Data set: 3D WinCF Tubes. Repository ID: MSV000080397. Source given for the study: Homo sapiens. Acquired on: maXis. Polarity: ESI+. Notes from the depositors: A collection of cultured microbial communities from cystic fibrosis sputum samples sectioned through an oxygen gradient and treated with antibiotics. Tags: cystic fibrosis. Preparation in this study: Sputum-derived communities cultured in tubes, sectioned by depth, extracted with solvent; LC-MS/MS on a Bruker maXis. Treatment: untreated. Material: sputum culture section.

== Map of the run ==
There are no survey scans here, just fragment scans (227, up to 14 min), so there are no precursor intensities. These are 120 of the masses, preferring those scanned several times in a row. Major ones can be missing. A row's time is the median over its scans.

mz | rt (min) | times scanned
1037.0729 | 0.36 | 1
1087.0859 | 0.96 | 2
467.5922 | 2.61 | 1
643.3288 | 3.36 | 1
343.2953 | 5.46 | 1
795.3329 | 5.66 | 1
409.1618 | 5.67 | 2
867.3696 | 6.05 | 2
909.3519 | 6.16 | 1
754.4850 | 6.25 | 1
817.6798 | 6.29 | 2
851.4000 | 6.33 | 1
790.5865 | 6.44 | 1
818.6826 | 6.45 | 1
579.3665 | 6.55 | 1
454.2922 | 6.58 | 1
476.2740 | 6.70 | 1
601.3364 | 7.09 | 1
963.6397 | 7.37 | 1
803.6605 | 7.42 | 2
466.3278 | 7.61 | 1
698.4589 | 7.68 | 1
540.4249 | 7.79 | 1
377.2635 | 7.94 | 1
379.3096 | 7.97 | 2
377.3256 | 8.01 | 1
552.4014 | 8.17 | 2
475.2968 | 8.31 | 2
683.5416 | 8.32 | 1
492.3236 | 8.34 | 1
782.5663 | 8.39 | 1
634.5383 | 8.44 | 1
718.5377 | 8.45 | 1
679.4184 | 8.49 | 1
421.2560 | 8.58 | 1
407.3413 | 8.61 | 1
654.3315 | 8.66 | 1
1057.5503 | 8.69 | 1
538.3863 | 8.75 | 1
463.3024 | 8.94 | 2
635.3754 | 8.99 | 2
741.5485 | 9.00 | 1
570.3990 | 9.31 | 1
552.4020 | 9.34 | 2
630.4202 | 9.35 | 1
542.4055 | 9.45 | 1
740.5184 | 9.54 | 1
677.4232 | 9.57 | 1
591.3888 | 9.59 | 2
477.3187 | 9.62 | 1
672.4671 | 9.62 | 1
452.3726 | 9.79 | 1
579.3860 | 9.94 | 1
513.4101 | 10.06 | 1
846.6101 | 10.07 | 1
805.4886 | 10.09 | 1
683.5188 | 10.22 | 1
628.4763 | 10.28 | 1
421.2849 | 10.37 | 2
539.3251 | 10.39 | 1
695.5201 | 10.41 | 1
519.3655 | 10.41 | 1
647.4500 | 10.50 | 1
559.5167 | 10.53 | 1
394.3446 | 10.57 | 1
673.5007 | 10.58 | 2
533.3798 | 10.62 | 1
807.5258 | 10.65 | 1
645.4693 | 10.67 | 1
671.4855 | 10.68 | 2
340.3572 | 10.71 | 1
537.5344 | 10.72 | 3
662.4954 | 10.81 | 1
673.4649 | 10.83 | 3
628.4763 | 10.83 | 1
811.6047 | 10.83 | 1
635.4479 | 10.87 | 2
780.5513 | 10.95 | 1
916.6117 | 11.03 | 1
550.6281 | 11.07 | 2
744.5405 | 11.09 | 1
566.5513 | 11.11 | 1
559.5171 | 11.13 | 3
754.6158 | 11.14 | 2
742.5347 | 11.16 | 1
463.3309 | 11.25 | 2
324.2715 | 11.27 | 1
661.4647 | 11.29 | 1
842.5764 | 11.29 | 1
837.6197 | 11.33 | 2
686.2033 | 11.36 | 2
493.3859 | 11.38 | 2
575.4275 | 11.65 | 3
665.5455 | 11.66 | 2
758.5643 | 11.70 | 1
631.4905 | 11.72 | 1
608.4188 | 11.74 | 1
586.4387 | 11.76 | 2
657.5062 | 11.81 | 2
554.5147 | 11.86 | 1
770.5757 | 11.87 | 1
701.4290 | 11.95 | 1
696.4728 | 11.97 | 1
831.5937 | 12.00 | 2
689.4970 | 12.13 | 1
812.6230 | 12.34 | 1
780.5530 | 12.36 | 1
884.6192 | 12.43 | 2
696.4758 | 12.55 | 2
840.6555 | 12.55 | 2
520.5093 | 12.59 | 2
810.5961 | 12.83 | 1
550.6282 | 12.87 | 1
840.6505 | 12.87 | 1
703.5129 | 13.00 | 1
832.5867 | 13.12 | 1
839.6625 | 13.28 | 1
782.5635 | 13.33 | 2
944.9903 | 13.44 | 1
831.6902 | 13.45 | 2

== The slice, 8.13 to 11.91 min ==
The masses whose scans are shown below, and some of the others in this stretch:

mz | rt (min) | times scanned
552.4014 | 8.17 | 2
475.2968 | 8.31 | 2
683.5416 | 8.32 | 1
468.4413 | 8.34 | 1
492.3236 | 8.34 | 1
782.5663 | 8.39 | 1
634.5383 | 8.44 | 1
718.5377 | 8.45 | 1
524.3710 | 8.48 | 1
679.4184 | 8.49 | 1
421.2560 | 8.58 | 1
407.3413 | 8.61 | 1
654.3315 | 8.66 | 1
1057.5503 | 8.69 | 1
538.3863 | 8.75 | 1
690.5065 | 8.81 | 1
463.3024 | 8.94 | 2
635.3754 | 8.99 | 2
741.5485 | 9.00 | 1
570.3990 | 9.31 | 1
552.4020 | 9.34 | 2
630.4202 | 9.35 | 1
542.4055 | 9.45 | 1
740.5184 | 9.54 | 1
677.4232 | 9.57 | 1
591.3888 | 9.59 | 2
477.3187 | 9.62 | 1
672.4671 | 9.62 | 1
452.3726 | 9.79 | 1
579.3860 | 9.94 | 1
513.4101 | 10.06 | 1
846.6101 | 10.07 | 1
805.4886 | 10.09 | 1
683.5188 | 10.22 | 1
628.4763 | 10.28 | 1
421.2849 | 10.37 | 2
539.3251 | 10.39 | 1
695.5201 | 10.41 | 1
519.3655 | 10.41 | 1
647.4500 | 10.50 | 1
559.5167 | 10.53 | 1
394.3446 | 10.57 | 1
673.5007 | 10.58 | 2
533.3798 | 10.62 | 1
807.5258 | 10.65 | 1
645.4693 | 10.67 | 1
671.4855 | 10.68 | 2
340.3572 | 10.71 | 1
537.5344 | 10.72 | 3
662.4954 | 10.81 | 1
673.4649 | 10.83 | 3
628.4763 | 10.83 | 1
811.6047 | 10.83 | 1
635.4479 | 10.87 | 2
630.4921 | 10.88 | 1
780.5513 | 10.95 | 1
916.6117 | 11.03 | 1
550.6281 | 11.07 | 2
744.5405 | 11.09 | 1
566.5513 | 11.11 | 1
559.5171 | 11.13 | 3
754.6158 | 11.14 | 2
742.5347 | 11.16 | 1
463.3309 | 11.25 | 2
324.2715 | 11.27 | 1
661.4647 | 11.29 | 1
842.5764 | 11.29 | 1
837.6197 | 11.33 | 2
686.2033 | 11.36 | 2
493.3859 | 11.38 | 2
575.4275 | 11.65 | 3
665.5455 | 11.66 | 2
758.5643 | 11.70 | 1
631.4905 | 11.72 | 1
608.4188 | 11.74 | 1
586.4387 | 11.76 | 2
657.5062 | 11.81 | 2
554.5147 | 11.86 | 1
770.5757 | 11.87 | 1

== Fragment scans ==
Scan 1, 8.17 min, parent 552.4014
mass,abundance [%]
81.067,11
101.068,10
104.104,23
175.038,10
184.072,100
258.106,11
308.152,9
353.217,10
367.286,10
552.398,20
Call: Tentatively the lipid LPC 20:0 (C28H58NO7P, [M+H]+). Estimated probability 0.57.
Peaks:
- m/z 175.038 C10H7O3+
- m/z 552.398 C28H59NO7P+ (precursor)

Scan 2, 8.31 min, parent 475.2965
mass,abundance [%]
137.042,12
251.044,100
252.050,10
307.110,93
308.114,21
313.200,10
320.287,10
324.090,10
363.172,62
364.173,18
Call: Ion formula probably C28H44O4P+. Estimated probability 0.81.
Ranked candidates for C28H43O4P [M+H]+:
- CC(C)(C)CC(C)(C)c1ccc(OP(=O)(O)Oc2ccc(C(C)(C)CC(C)(C)C)cc2)cc1 29%
- bis(4-tert-butylphenyl) 2-ethylhexyl phosphate, CCCCC(CC)COP(=O)(Oc1ccc(C(C)(C)C)cc1)Oc1ccc(C(C)(C)C)cc1 16%
- bis(2,4-ditert-butylphenyl) hydrogen phosphate, CC(C)(C)c1ccc(OP(=O)(O)Oc2ccc(C(C)(C)C)cc2C(C)(C)C)c(C(C)(C)C)c1 10%
- bis(4-octylphenyl) hydrogen phosphate, CCCCCCCCc1ccc(OP(=O)(O)Oc2ccc(CCCCCCCC)cc2)cc1 4%
- something else 41%
Peaks:
- m/z 251.044 C12H12O4P+
- m/z 307.110 C16H20O4P+ loss of C12H24
- m/z 363.172 C20H28O4P+ loss of C8H16

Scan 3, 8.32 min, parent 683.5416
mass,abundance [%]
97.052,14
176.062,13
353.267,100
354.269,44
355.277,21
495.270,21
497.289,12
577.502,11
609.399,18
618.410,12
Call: Ion formula probably C38H76NaO8+. This scan alone may not settle the call. Much of the strong signal is not assigned to this ion.

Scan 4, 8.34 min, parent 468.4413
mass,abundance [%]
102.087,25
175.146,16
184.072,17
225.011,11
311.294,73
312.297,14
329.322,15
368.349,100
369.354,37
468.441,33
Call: Ion formula probably C29H58NO3+. Estimated probability 0.57.
Peaks:
- m/z 311.294 C20H39O2+ loss of C9H19NO
- m/z 368.349 C23H46NO2+ loss of C6H12O
- m/z 468.441 C29H58NO3+ (precursor)

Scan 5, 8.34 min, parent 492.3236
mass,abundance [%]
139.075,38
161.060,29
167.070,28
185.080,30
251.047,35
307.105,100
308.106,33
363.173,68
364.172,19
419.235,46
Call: The ion is C28H47NO4P+. This scan alone may not settle the call.

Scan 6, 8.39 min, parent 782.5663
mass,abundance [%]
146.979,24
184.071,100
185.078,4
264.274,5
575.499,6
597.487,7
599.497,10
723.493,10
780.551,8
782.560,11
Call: Ion C44H81NO8P+, likely [M+H]+ of C44H80NO8P; structure open. Estimated probability 0.88.
Peaks:
- m/z 575.499 C37H67O4+
- m/z 723.493 C41H72O8P+ loss of C3H9N
- m/z 782.560 C44H81NO8P+ (precursor)

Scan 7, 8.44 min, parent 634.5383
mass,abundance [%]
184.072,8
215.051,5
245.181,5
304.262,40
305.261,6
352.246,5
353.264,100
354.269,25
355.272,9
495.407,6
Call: Ion formula probably C39H72NO5+. Estimated probability 0.59.
Peaks:
- m/z 304.262 C20H34NO+
- m/z 352.246 C20H34NO4+
- m/z 353.264 C21H37O4+
- m/z 495.407 C30H55O5+ loss of C9H17N

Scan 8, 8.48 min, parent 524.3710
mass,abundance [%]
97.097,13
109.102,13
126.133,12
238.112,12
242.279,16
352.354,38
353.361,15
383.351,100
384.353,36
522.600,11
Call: Ion formula probably C26H55NO7P+. Estimated probability 0.82. Likely class: Glycerophospholipids.
Peaks:
- m/z 109.102 C8H13+
- m/z 352.354 C23H46NO+ loss of C3H9O6P
- m/z 383.351 C24H47O3+ loss of C2H8NO4P

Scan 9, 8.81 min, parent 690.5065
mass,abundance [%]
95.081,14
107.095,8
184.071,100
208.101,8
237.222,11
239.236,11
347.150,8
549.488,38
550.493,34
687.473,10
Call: The ion is C37H73NO8P+. Estimated probability 0.99. Likely class: Glycerophospholipids.
Peaks:
- m/z 237.222 C16H29O+
- m/z 239.236 C16H31O+
- m/z 549.488 C35H65O4+ loss of C2H8NO4P
- m/z 550.493 C31H69NO4P+ loss of C6H4O4

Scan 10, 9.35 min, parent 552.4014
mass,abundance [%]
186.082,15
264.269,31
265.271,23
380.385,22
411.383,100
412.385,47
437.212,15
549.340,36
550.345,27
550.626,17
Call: Lipid: LPE 23:0 (C28H58NO7P, [M+H]+).
Peaks:
- m/z 264.269 C18H34N+
- m/z 380.385 C25H50NO+ loss of C3H9O6P
- m/z 411.383 C26H51O3+ loss of C2H8NO4P

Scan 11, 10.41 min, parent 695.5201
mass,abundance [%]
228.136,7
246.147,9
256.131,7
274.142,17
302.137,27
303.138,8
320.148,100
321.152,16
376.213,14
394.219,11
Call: Formula candidates: C39H71N2O8+, score 0.09.

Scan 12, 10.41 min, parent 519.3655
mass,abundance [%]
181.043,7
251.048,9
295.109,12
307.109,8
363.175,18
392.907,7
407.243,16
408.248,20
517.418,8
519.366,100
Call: Ion formula probably C29H52NaO6+. This scan alone may not settle the call.

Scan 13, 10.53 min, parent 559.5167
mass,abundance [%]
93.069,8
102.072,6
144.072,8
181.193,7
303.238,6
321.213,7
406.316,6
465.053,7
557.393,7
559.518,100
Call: Ion formula probably C34H68N2NaO2+. Another ion of the same compound would help confirm this.

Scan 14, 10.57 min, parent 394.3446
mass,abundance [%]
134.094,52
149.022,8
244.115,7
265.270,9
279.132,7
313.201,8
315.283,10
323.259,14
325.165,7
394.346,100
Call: Ion formula probably C28H44N+. This scan alone may not settle the call.

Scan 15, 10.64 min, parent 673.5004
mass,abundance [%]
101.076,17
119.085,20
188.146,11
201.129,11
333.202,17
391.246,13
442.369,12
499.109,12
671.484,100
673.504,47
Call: Ion formula probably C39H70NaO7+. This spectrum alone may not be enough to confirm it.

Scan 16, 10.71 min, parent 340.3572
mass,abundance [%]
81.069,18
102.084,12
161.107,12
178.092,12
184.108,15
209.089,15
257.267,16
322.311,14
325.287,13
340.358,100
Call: Ion formula probably C22H46NO+. This scan alone may not settle the call. Much of the strong signal is not assigned to this ion.

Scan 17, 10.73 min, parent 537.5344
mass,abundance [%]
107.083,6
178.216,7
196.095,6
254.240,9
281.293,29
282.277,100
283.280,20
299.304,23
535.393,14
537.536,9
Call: Ion C34H69N2O2+, likely [M+H]+ of C34H68N2O2; structure open. Estimated probability 0.77.
Ranked candidates for C34H68N2O2 [M+H]+:
- N-[2-(hexadecanoylamino)ethyl]hexadecanamide, CCCCCCCCCCCCCCCC(=O)NCCNC(=O)CCCCCCCCCCCCCCC 31%
- 2-hexyl-N-[2-(2-hexyldecanoylamino)ethyl]decanamide, CCCCCCCCC(CCCCCC)C(=O)NCCNC(=O)C(CCCCCC)CCCCCCCC 4%
- something else 65%
Peaks:
- m/z 281.293 C18H37N2+
- m/z 282.277 C18H36NO+
- m/z 299.304 C18H39N2O+
- m/z 537.536 C34H69N2O2+ (precursor)

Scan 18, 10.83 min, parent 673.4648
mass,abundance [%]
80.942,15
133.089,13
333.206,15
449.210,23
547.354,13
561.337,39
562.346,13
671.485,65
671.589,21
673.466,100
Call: Ion formula probably C40H65O8+. This scan alone may not settle the call.

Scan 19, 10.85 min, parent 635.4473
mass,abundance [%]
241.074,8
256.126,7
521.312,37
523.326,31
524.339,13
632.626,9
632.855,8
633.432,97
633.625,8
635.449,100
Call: Ion formula probably C35H64NaO8+. Another ion of the same compound would help confirm this.

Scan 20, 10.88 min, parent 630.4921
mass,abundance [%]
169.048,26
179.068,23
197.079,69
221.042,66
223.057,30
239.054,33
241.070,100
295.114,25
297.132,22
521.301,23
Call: Ion formula probably C35H68NO8+. Estimated probability 0.57.
Peaks:
- m/z 169.048 C8H9O4+
- m/z 179.068 C10H11O3+
- m/z 197.079 C10H13O4+
- m/z 221.042 C11H9O5+
- m/z 239.054 C11H11O6+
- m/z 241.070 C11H13O6+
- m/z 295.114 C15H19O6+
- m/z 297.132 C15H21O6+

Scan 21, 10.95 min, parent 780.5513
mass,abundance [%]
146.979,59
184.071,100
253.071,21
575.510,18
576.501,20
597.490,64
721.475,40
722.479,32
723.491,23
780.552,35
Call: Ion formula probably C42H80NNaO8P+. Estimated probability 0.90. Likely class: Glycerophospholipids.
Peaks:
- m/z 597.490 C39H65O4+
- m/z 721.475 C39H71NaO8P+ loss of C3H9N
- m/z 723.491 C39H73NaO8P+ loss of C3H7N
- m/z 780.552 C42H80NNaO8P+ (precursor)

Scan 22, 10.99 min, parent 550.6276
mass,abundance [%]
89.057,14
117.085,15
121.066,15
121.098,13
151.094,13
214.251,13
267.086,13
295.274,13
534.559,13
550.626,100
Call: Ion formula probably C38H80N+. Much of the strong signal is not assigned to this ion.

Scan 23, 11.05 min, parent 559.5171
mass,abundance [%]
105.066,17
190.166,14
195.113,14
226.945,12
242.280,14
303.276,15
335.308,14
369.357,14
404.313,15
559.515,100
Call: Ion formula probably C34H68N2NaO2+. Another ion of the same compound would help confirm this.

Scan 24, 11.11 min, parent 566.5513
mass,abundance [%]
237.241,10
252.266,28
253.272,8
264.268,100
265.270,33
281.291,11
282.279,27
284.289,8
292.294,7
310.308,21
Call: Lipid: Cer 18:1;O2/18:0 (C36H71NO3, [M+H]+).
Peaks:
- m/z 252.266 C17H34N+
- m/z 264.268 C18H34N+
- m/z 282.279 C18H36NO+
- m/z 310.308 C20H40NO+

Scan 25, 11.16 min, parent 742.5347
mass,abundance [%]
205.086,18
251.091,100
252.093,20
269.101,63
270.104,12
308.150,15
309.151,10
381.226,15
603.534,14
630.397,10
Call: Ion formula probably C41H77NO8P+.
Peaks:
- m/z 205.086 C12H13O3+
- m/z 251.091 C13H15O5+
- m/z 308.150 C16H22NO5+
- m/z 603.534 C39H71O4+ loss of C2H6NO4P

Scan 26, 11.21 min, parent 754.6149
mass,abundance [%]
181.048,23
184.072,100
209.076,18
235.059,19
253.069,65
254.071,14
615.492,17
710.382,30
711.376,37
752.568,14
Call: Ion formula probably C44H85NO6P+. This scan alone may not settle the call.

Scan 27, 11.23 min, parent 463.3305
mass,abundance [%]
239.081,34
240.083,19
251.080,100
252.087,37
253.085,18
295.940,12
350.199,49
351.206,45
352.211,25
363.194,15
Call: Ion formula probably C30H43N2O2+. Estimated probability 0.55.
Ranked candidates for C30H42N2O2 [M+H]+:
- 1,4-bis(2-ethylhexylamino)anthracene-9,10-dione, CCCCC(CC)CNc1ccc(NCC(CC)CCCC)c2c1C(=O)c1ccccc1C2=O 29%
- 1,4-bis(octylamino)anthracene-9,10-dione, CCCCCCCCNc1ccc(NCCCCCCCC)c2c1C(=O)c1ccccc1C2=O 6%
- 1-(2-ethylhexylamino)-4-(octylamino)anthracene-9,10-dione, CCCCCCCCNc1ccc(NCC(CC)CCCC)c2c1C(=O)c1ccccc1C2=O 5%
- 1,5-bis(octylamino)anthracene-9,10-dione, CCCCCCCCNc1cccc2c1C(=O)c1cccc(NCCCCCCCC)c1C2=O 4%
- something else 56%
Peaks:
- m/z 239.081 C14H11N2O2+
- m/z 251.080 C15H11N2O2+
- m/z 351.206 C22H27N2O2+ loss of C8H16

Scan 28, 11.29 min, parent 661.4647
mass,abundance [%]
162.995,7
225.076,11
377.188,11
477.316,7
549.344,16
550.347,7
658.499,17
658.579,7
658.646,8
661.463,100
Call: Ion formula probably C37H66NaO8+. Another ion of the same compound would help confirm this.

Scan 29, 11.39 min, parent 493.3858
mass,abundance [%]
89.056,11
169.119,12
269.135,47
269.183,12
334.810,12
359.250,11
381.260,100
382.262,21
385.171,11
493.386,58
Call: Ion C28H54NaO5+, likely [M+Na]+ of C28H54O5; structure open. This scan alone may not settle the call. Estimated probability 0.78.
Ranked candidates for C28H54O5 [M+Na]+:
- 2-ethylhexyl 6-[6-(2-ethylhexoxy)-6-oxohexoxy]hexanoate, CCCCC(CC)COC(=O)CCCCCOCCCCCC(=O)OCC(CC)CCCC 17%
- something else 83%
Peaks:
- m/z 169.119 C8H18NaO2+
- m/z 381.260 C20H38NaO5+ loss of C8H16
- m/z 493.386 C28H54NaO5+ (precursor)

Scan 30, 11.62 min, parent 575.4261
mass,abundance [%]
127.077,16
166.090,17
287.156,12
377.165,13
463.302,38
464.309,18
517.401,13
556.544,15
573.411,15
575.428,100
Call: Ion formula probably C33H60NaO6+. This scan alone may not settle the call.

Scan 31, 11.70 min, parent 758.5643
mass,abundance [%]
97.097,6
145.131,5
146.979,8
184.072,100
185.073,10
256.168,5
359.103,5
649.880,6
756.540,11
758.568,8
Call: Ion C42H81NO8P+, likely [M+H]+ of C42H80NO8P; structure open. Estimated probability 0.74. Likely class: Glycerophospholipids.

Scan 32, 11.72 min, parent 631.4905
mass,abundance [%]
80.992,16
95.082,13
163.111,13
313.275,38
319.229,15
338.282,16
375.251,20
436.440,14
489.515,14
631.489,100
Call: Ion formula probably C39H67O6+. This scan alone may not settle the call.

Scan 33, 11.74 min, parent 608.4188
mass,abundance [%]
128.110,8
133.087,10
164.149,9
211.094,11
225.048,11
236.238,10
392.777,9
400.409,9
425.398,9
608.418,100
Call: Ion formula probably C36H60NNaO3P+. Another ion of the same compound would help confirm this.

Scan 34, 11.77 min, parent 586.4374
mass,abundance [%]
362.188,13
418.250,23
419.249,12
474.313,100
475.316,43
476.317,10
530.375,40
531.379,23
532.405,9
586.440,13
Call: Ion C36H61NO3P+, likely [M+H]+ of C36H60NO3P; structure open. Estimated probability 0.77. Likely class: Benzene and substituted derivatives.
Ranked candidates for C36H60NO3P [M+H]+:
- CCCCN(CCCC)P(=O)(Oc1ccc(C(C)(C)C)cc1C(C)(C)C)Oc1ccc(C(C)(C)C)cc1C(C)(C)C (in silico) 11%
- CC(C)(C)c1cc(C(C)(C)C)c(OP(N)(=O)Oc2c(C(C)(C)C)cc(C(C)(C)C)cc2C(C)(C)C)c(C(C)(C)C)c1 (in silico) 3%
- something else 86%
Peaks:
- m/z 362.188 C20H29NO3P+
- m/z 418.250 C24H37NO3P+ loss of C12H24
- m/z 474.313 C28H45NO3P+ loss of C8H16
- m/z 530.375 C32H53NO3P+ loss of C4H8
- m/z 586.440 C36H61NO3P+ (precursor)

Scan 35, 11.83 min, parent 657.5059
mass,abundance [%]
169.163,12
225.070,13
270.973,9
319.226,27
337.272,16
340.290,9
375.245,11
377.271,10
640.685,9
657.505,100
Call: Ion formula probably C39H70NaO6+. Another ion of the same compound would help confirm this.

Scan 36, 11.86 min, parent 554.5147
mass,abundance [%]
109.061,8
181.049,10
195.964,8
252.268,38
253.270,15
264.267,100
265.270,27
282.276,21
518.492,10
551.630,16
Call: Ion C34H68NO4+, likely [M+H]+ of C34H67NO4; structure open. Estimated probability 0.80. Likely class: Sphingolipids.
Peaks:
- m/z 252.268 C17H34N+
- m/z 264.267 C18H34N+
- m/z 282.276 C18H36NO+
- m/z 518.492 C34H64NO2+ loss of 2 H2O

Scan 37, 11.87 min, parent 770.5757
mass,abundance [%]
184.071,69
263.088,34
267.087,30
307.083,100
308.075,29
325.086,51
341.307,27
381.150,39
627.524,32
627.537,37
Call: Unassigned.

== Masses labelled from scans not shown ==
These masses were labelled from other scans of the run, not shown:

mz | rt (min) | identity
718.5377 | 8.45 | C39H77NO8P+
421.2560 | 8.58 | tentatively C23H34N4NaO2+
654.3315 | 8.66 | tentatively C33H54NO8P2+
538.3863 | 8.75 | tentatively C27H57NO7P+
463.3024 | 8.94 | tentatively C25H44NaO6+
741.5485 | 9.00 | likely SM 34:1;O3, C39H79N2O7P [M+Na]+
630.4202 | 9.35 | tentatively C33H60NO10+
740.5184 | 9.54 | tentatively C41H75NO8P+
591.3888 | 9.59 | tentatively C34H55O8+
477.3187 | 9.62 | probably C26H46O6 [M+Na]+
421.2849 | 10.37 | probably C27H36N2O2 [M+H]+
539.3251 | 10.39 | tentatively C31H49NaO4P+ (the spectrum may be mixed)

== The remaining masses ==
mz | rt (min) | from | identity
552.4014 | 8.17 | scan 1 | tentatively LPC 20:0, C28H58NO7P [M+H]+
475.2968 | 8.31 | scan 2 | tentatively C28H44O4P+
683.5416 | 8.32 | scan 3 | tentatively C38H76NaO8+ (the spectrum may be mixed)
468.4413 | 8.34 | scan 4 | tentatively C29H58NO3+
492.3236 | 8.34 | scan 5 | probably C28H47NO4P+
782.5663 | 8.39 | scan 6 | probably C44H80NO8P [M+H]+
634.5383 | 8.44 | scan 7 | tentatively C39H72NO5+
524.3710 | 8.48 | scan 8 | tentatively C26H55NO7P+
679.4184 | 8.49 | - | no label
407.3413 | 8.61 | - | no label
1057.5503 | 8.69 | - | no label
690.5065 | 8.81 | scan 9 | C37H73NO8P+
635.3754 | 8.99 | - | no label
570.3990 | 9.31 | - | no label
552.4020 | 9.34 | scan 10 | LPE 23:0, C28H58NO7P [M+H]+
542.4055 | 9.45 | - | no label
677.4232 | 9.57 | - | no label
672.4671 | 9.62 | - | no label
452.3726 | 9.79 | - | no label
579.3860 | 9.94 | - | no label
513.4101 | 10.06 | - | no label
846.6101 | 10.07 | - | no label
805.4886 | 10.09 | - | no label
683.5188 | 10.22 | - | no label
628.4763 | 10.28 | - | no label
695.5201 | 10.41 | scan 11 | no label
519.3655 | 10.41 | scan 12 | tentatively C29H52NaO6+
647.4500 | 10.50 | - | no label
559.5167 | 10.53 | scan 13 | tentatively C34H68N2NaO2+
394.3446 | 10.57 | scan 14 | tentatively C28H44N+
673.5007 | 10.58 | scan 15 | tentatively C39H70NaO7+
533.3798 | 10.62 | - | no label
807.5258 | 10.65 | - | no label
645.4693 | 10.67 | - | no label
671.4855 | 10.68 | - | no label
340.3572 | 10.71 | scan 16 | tentatively C22H46NO+ (the spectrum may be mixed)
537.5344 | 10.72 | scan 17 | probably C34H68N2O2 [M+H]+
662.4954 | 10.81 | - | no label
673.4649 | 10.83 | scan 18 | tentatively C40H65O8+
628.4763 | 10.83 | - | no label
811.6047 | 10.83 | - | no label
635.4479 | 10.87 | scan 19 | tentatively C35H64NaO8+
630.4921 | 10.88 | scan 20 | tentatively C35H68NO8+
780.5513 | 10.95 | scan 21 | tentatively C42H80NNaO8P+
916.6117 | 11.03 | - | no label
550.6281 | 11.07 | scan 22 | tentatively C38H80N+ (the spectrum may be mixed)
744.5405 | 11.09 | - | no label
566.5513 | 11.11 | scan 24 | Cer 18:1;O2/18:0, C36H71NO3 [M+H]+
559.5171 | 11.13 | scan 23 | tentatively C34H68N2NaO2+
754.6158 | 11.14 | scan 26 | tentatively C44H85NO6P+
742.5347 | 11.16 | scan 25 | tentatively C41H77NO8P+
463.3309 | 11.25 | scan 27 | tentatively C30H43N2O2+
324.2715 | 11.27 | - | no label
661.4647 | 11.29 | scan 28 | tentatively C37H66NaO8+
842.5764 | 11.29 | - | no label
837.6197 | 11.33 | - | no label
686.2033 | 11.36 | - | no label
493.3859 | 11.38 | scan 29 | probably C28H54O5 [M+Na]+
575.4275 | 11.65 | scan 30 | tentatively C33H60NaO6+
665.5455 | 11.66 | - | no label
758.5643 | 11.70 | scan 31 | probably C42H80NO8P [M+H]+
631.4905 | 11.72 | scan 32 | tentatively C39H67O6+
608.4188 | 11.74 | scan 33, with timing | probably [M+Na]+ of the molecule that gives 586.4387 (C36H60NO3P)
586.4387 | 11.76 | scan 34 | probably C36H60NO3P [M+H]+
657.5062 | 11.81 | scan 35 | tentatively C39H70NaO6+
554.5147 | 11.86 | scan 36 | probably C34H67NO4 [M+H]+
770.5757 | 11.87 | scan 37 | no label

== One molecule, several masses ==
- At 11.76 min, 2 masses probably come from one molecule, C36H60NO3P: 586.4387 [M+H]+ and 608.4188 [M+Na]+.